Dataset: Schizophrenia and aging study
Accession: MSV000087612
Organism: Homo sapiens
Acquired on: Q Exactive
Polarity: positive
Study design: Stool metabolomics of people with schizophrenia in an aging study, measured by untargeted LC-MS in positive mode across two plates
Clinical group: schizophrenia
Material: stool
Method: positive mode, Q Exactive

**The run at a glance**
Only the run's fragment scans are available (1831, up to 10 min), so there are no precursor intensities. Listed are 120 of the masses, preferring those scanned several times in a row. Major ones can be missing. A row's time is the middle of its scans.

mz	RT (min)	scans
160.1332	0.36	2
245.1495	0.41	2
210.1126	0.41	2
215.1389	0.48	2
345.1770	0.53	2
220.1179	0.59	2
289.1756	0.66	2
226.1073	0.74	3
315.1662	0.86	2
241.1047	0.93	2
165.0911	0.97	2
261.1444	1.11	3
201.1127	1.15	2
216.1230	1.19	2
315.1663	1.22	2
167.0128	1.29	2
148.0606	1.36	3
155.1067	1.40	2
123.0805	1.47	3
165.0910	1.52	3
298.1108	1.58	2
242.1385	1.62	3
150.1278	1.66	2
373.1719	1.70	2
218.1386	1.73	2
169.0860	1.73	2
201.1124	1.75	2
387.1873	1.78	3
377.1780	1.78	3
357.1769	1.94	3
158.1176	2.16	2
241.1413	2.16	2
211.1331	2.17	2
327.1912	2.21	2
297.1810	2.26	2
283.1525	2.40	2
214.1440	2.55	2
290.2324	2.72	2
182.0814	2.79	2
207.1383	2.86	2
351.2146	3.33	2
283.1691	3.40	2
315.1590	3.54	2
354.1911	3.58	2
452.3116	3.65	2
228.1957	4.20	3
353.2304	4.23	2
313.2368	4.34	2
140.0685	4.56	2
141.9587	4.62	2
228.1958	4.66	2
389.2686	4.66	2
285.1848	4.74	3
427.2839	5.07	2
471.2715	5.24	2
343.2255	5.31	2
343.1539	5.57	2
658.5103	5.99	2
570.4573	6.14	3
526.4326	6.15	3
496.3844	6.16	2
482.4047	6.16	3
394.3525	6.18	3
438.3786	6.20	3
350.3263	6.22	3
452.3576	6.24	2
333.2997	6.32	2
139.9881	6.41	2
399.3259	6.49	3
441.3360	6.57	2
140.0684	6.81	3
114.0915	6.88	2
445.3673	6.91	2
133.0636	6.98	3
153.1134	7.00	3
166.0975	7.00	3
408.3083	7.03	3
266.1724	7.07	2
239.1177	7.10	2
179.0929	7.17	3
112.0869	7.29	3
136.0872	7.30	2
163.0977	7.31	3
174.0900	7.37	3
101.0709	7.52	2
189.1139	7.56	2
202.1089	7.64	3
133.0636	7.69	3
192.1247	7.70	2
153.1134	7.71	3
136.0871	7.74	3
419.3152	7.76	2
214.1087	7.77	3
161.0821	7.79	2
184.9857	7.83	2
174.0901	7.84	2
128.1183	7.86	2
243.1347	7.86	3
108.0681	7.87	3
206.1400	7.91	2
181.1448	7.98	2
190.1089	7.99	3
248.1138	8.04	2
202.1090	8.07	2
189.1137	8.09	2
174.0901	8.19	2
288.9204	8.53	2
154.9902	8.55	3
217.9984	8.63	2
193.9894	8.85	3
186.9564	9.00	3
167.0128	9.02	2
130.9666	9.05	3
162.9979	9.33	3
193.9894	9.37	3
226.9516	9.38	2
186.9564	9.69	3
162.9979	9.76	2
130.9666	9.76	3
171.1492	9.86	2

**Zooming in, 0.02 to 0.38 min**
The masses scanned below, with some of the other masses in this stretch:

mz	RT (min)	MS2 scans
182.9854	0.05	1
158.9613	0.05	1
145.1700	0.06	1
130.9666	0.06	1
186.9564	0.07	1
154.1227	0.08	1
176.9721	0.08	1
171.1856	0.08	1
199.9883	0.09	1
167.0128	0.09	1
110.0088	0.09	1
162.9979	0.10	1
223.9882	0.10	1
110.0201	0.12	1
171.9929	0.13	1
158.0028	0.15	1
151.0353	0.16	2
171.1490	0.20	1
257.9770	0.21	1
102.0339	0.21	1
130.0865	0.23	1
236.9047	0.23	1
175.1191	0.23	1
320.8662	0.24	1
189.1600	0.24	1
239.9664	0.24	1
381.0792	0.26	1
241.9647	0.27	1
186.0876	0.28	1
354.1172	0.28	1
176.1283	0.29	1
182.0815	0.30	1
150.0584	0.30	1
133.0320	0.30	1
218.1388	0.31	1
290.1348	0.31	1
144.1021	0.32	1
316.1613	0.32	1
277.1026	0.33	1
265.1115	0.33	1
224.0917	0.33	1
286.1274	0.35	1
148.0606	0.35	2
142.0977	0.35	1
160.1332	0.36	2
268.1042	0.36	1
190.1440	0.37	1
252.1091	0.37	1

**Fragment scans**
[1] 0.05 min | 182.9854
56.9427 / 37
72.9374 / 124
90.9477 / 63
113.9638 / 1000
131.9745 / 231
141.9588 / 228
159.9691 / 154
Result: Reads as inorganic or metal-containing ion. (p = 0.80)

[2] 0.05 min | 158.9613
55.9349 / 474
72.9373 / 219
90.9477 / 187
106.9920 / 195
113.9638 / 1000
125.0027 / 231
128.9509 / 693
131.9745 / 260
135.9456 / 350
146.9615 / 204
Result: Reads as salt cluster ion. (p = 0.80)

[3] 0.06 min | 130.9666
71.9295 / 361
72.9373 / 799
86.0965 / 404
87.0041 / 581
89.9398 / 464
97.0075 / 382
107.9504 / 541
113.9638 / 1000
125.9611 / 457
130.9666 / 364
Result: Probably not a sample metabolite as such: iron adduct ion, FeC2H5NO2+. (p = 0.97)

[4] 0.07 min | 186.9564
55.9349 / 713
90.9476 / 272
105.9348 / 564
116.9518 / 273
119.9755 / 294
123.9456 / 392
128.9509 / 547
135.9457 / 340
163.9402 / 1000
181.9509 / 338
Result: Reads as inorganic or metal-containing ion. (p = 0.80)

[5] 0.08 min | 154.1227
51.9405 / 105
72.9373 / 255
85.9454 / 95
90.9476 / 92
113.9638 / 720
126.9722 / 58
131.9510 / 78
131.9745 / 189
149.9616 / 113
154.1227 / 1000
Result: Reads as inorganic or metal-containing ion. (p = 0.80)

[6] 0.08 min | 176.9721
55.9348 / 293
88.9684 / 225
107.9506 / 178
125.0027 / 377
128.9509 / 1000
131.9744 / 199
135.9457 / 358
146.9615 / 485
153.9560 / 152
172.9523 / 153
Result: Reads as inorganic or metal-containing ion. (p = 0.80)

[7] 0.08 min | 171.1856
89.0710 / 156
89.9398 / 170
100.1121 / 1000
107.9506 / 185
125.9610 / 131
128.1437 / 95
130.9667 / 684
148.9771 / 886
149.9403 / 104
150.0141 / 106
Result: Ion C10H23N2+, likely [M+H]+ of C10H22N2; structure open. Much of the strong signal is not assigned to this ion.

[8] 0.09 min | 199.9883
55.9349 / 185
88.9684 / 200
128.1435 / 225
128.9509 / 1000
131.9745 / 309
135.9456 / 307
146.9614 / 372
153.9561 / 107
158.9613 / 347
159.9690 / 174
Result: Reads as inorganic or metal-containing ion. (p = 0.80)

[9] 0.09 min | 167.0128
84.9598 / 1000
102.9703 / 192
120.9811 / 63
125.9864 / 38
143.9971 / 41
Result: Reads as inorganic or metal-containing ion. (p = 0.80)

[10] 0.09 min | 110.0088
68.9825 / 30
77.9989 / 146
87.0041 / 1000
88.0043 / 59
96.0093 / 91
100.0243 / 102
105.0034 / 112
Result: Probably not a sample metabolite as such: magnesium adduct ion, MgC3H4NO2+. (p = 0.94)

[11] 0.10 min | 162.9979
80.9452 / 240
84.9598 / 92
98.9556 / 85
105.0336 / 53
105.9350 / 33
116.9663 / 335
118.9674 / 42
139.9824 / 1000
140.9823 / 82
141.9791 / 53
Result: Reads as inorganic or metal-containing ion. (p = 0.80)

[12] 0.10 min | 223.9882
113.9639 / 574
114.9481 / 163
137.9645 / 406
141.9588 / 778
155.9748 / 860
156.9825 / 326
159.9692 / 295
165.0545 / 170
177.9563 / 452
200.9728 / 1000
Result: Reads as inorganic or metal-containing ion. (p = 0.80)

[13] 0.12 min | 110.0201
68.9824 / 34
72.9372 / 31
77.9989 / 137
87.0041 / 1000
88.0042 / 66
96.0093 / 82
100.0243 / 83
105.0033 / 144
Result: Reads as inorganic or metal-containing ion. (p = 0.65)

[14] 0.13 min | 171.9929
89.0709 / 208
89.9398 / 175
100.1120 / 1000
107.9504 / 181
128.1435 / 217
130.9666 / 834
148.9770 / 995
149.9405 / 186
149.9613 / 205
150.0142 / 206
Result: Reads as inorganic or metal-containing ion. (p = 0.80)

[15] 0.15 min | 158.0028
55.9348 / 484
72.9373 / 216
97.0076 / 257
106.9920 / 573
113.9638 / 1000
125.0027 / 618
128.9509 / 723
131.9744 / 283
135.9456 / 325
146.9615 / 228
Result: Reads as inorganic or metal-containing ion. (p = 0.80)

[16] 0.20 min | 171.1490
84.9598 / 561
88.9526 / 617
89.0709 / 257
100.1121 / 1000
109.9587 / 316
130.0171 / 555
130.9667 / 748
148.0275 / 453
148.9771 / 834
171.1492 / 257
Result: Tentative composition C9H19N2O+. Much of the strong signal is not assigned to this ion.

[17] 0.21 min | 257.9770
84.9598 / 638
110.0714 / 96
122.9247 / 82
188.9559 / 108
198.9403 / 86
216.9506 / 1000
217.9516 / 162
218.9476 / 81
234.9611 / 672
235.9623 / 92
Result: Reads as inorganic or metal-containing ion. (p = 0.80)

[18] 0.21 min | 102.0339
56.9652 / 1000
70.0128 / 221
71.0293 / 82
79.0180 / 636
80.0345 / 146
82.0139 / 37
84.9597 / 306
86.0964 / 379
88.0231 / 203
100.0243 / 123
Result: No formula scored well. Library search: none.

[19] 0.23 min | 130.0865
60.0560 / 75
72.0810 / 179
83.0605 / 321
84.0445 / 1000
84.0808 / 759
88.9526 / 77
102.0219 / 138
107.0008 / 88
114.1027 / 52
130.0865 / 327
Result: Ion C6H12NO2+, likely [M+H]+ of C6H11NO2; structure open. A better scan would help confirm this. (p = 0.84).
Chance of each structure for C6H11NO2 [M+H]+:
  2-iminohexanoic acid, CCCCC(=N)C(=O)O (0.08)
  2-imino-3-methylpentanoic acid, CCC(C)C(=N)C(=O)O (0.06)
  none of these (0.86)
Peak assignments:
  130.0865 precursor
  84.0808 C5H10N+ (loss of CH2O2)
  84.0445 C4H6NO+ (loss of C2H6O)
  72.0810 C4H10N+ (loss of C2H2O2)

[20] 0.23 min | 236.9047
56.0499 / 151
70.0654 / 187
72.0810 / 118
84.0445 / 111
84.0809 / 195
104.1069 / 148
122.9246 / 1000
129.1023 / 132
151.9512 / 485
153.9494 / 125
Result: No formula scored well. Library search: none.

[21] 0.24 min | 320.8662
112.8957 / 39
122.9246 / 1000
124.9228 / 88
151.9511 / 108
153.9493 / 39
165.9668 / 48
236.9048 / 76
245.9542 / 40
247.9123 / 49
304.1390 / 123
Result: Reads as inorganic or metal-containing ion. (p = 0.80)

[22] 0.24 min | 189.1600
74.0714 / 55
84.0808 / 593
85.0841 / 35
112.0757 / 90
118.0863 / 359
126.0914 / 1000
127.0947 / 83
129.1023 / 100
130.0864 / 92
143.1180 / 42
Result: Tentative composition C9H21N2O2+. A better scan would help confirm this. (p = 0.81).
Peak assignments:
  143.1180 C7H15N2O+ (loss of C2H6O)
  130.0864 C6H12NO2+ (loss of C3H9N)
  129.1023 C6H13N2O+ (loss of C3H8O)
  126.0914 C7H12NO+
  118.0863 C5H12NO2+ (loss of C4H9N)
  112.0757 C6H10NO+
  84.0808 C5H10N+

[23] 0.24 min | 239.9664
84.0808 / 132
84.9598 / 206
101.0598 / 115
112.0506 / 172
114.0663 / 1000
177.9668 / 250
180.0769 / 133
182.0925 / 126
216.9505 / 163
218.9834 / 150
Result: Reads as inorganic or metal-containing ion. A better scan would help confirm this. (p = 0.78)

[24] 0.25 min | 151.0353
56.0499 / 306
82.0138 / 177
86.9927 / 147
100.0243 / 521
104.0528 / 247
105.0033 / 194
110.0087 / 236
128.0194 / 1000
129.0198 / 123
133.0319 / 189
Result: Probably not a sample metabolite as such: magnesium adduct ion, MgC5H7N2O2+. A better scan would help confirm this. (p = 0.77)

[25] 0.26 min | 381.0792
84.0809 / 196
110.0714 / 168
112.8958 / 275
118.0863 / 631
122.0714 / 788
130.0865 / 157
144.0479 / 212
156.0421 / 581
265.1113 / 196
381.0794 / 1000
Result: Fragments with one fitting formula: 130.0865 C6H12NO2+, 122.0714 C6H8N3+, 118.0863 C5H12NO2+, 110.0714 C5H8N3+, 84.0809 C5H10N+. No formula scored well. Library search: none.

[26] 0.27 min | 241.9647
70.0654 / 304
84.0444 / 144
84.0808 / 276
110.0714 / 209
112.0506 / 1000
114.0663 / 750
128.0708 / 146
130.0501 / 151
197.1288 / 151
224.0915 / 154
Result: No formula scored well. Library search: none.

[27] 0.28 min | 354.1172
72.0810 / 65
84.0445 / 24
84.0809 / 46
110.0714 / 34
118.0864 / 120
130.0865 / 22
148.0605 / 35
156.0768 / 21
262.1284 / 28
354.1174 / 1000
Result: Ion C12H21KN5O5+, likely [M+K]+ of C12H21N5O5; structure open. Another ion of the same compound would help confirm this. (p = 0.70).
Peak assignments:
  354.1174 precursor
  156.0768 C6H10N3O2+
  148.0605 C5H10NO4+
  130.0865 C6H12NO2+
  118.0864 C5H12NO2+
  110.0714 C5H8N3+
  84.0809 C5H10N+
  84.0445 C4H6NO+
  72.0810 C4H10N+

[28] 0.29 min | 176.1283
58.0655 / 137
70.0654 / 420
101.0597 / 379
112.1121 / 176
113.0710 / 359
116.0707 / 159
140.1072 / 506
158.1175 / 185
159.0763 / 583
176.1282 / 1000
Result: Ion C8H18NO3+, likely [M+H]+ of C8H17NO3; structure open. (p = 0.99).
Chance of each structure for C8H17NO3 [M+H]+:
  5-(2-hydroxypropylamino)pentanoic acid, CC(O)CNCCCCC(=O)O (0.24)
  5-(3-hydroxypropylamino)pentanoic acid, O=C(O)CCCCNCCCO (0.04)
  none of these (0.72)
Peak assignments:
  176.1282 precursor
  158.1175 C8H16NO2+ (loss of H2O)
  140.1072 C8H14NO+ (loss of 2 H2O)
  116.0707 C5H10NO2+ (loss of C3H8O)
  112.1121 C7H14N+ (loss of CH2O2 + H2O)
  101.0597 C5H9O2+ (loss of C3H9NO)
  70.0654 C4H8N+
  58.0655 C3H8N+

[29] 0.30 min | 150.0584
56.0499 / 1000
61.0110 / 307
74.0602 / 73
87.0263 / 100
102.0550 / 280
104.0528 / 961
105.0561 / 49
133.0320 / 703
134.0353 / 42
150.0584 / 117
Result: Level 2: Methionine | C5H11NO2S | [M+H]+ | CSCCC(N)C(=O)O. Class: Organic acids and derivatives / Carboxylic acids and derivatives.
Peak assignments:
  150.0584 precursor
  133.0320 C5H9O2S+ (loss of NH3)
  104.0528 C4H10NS+ (loss of CH2O2)
  102.0550 C4H8NO2+ (loss of CH4S)
  87.0263 C4H7S+ (loss of CH5NO2)
  74.0602 C3H8NO+ (loss of C2H4OS)
  61.0110 C2H5S+ (loss of C3H7NO2)
  56.0499 C3H6N+ (loss of C2H6O2S)

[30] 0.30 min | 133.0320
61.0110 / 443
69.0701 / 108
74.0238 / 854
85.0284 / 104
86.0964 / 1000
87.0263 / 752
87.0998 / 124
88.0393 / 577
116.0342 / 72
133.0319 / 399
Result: Elutes with scan 29, and the two masses fit one molecule, C5H11NO2S, as [M+H]+ there and [M+H-NH3]+ here. Going by this scan only: Mass differences fit CH2O2 to 87.0263, CH4S to 85.0284. Fragments with one fitting formula: 85.0284 C4H5O2+, 69.0701 C5H9+. No formula scored well. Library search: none.

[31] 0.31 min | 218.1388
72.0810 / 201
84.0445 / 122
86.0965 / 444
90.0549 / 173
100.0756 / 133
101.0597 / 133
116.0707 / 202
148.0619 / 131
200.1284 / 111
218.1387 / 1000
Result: Ion formula C10H20NO4+; adduct and structure open. (p = 1.00). Class: Carboxylic acids and derivatives.
Peak assignments:
  218.1387 precursor
  200.1284 C10H18NO3+ (loss of H2O)
  116.0707 C5H10NO2+
  101.0597 C5H9O2+
  100.0756 C5H10NO+
  90.0549 C3H8NO2+
  86.0965 C5H12N+
  84.0445 C4H6NO+
  72.0810 C4H10N+

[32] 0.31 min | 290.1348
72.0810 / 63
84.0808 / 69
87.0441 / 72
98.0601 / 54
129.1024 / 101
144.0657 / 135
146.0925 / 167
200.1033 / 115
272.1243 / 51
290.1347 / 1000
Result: Ion formula C11H20N3O6+; adduct and structure open. (p = 0.93).
Peak assignments:
  290.1347 precursor
  272.1243 C11H18N3O5+ (loss of H2O)
  200.1033 C8H14N3O3+ (loss of C3H6O3)
  146.0925 C5H12N3O2+
  144.0657 C6H10NO3+
  129.1024 C6H13N2O+
  98.0601 C5H8NO+
  87.0441 C4H7O2+
  84.0808 C5H10N+
  72.0810 C4H10N+

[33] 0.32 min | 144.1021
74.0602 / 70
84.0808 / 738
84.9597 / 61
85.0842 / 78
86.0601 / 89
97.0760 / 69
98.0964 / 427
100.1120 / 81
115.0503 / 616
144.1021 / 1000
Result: Ion formula C7H14NO2+; adduct and structure open. (p = 0.94).
Peak assignments:
  144.1021 precursor
  100.1120 C6H14N+ (loss of CO2)
  98.0964 C6H12N+ (loss of CH2O2)
  86.0601 C4H8NO+ (loss of C3H6O)
  84.0808 C5H10N+ (loss of C2H4O2)
  74.0602 C3H8NO+ (loss of C4H6O)

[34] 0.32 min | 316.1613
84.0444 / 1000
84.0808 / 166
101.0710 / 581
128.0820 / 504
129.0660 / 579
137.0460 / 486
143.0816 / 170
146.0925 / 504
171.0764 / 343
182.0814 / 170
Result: Elutes with scan 27, and together they fit one molecule, C12H21N5O5, as [M+K]+ there and [M+H]+ here. Tentatively N2-Acetyl-glutaminyl-glutamamide, CC(=O)NC(CCC(N)=O)C(=O)NC(CCC(N)=O)C(N)=O or a related isomer (C12H21N5O5, [M+H]+). (p = 0.59).
Peak assignments:
  182.0814 C9H12NO3+
  171.0764 C7H11N2O3+
  146.0925 C5H12N3O2+
  143.0816 C6H11N2O2+
  137.0460 C5H5N4O+
  129.0660 C5H9N2O2+
  128.0820 C5H10N3O+
  101.0710 C4H9N2O+
  84.0808 C5H10N+
  84.0444 C4H6NO+

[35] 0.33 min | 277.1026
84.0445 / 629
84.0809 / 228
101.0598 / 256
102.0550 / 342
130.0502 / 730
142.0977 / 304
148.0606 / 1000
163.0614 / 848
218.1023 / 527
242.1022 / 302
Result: Likely .gamma.-Glutamyl-L-glutamic Acid, NC(CCC(=O)NC(CCC(=O)O)C(=O)O)C(=O)O or a close isomer (C10H16N2O7, [M+H]+). (p = 0.88). Class: Carboxylic acids and derivatives.
Chance of each structure for C10H16N2O7 [M+H]+:
  .gamma.-Glutamyl-L-glutamic Acid, NC(CCC(=O)NC(CCC(=O)O)C(=O)O)C(=O)O (0.35)
  Glu-glu, NC(CCC(=O)O)C(=O)NC(CCC(=O)O)C(=O)O (0.04)
  none of these (0.61)
Peak assignments:
  218.1023 C9H16NO5+ (loss of CHNO2)
  148.0606 C5H10NO4+
  130.0502 C5H8NO3+
  102.0550 C4H8NO2+
  101.0598 C5H9O2+
  84.0809 C5H10N+
  84.0445 C4H6NO+

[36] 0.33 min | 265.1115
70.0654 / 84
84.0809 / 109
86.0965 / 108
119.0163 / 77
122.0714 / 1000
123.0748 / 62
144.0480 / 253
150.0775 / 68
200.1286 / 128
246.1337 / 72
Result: Ion formula C12H17N4OS+; adduct and structure open. (p = 1.00). Class: Diazines.
Peak assignments:
  144.0480 C6H10NOS+
  122.0714 C6H8N3+
  86.0965 C5H12N+
  84.0809 C5H10N+
  70.0654 C4H8N+

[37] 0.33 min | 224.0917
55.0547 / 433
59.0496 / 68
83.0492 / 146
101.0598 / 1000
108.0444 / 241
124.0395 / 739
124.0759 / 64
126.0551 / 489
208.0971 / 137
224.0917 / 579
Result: Ion formula C11H14NO4+; adduct and structure open. (p = 0.99).
Peak assignments:
  224.0917 precursor
  126.0551 C6H8NO2+ (loss of C5H6O2)
  124.0759 C7H10NO+
  124.0395 C6H6NO2+
  108.0444 C6H6NO+
  101.0598 C5H9O2+
  83.0492 C5H7O+
  59.0496 C3H7O+
  55.0547 C4H7+

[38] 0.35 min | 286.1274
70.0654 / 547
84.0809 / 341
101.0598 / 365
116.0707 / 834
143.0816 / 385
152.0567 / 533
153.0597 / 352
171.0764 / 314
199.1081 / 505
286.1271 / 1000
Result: Fragments with one fitting formula: 143.0816 C6H11N2O2+, 116.0707 C5H10NO2+, 101.0598 C5H9O2+, 84.0809 C5H10N+, 70.0654 C4H8N+. Formula candidates: C12H17N5NaO2+ 0.11. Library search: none.

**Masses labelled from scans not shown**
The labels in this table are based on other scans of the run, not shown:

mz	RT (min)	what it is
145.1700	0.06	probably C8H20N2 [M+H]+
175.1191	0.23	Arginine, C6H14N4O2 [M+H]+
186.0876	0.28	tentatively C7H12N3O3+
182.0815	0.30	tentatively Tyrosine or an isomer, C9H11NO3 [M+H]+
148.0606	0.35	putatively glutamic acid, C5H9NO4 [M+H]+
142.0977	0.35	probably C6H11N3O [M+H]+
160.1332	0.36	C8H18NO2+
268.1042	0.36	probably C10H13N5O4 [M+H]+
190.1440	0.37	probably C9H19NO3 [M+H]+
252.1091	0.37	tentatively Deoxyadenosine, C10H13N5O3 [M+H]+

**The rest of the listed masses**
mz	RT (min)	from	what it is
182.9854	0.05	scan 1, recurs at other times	probably an inorganic or metal-containing ion (perhaps background, or a peak's tail)
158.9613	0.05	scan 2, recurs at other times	probably a salt cluster ion (perhaps background, or a peak's tail)
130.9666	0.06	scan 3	probably an iron adduct ion
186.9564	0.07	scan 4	probably an inorganic or metal-containing ion
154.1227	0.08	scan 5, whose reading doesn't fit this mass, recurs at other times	not assigned (perhaps background, or a peak's tail)
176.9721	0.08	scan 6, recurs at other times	probably an inorganic or metal-containing ion (perhaps background, or a peak's tail)
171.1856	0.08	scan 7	probably C10H22N2 [M+H]+ (the spectrum may be mixed)
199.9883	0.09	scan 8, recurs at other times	probably an inorganic or metal-containing ion (perhaps background, or a peak's tail)
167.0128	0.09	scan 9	probably an inorganic or metal-containing ion
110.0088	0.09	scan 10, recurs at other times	probably a magnesium adduct ion (perhaps background, or a peak's tail)
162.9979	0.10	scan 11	probably an inorganic or metal-containing ion
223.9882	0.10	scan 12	probably an inorganic or metal-containing ion
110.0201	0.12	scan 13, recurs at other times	probably an inorganic or metal-containing ion (perhaps background, or a peak's tail)
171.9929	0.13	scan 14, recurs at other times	probably an inorganic or metal-containing ion (perhaps background, or a peak's tail)
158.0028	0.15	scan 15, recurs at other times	probably an inorganic or metal-containing ion (perhaps background, or a peak's tail)
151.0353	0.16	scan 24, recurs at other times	probably a magnesium adduct ion (perhaps background, or a peak's tail)
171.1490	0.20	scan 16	tentatively C9H19N2O+ (the spectrum may be mixed)
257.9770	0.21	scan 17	probably an inorganic or metal-containing ion
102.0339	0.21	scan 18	not assigned
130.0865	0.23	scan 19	probably C6H11NO2 [M+H]+
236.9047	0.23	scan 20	not assigned
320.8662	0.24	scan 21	probably an inorganic or metal-containing ion
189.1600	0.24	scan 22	tentatively C9H21N2O2+
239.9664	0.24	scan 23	probably an inorganic or metal-containing ion
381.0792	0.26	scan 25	not assigned
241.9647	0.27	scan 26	not assigned
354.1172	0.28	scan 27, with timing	probably [M+K]+ of the molecule that gives 316.1613 (tentatively N2-Acetyl-glutaminyl-glutamamide or an isomer)
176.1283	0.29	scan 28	probably C8H17NO3 [M+H]+
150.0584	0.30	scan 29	putatively Methionine, C5H11NO2S [M+H]+
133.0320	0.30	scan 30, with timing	probably [M+H-NH3]+ of the molecule that gives 150.0584 (putatively Methionine)
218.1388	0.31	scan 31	C10H20NO4+
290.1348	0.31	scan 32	C11H20N3O6+
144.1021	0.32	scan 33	C7H14NO2+
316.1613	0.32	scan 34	tentatively N2-Acetyl-glutaminyl-glutamamide or an isomer, C12H21N5O5 [M+H]+
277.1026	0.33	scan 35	likely .gamma.-Glutamyl-L-glutamic Acid or an isomer, C10H16N2O7 [M+H]+
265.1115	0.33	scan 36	C12H17N4OS+
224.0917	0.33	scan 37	C11H14NO4+
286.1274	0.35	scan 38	not assigned

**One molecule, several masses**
- At 0.30 min, 2 masses probably come from one molecule, putatively Methionine (C5H11NO2S): 150.0584 [M+H]+ and 133.0320 [M+H-NH3]+.
- At 0.32 min, 2 masses probably come from one molecule, tentatively N2-Acetyl-glutaminyl-glutamamide or an isomer (C12H21N5O5): 316.1613 [M+H]+ and 354.1172 [M+K]+.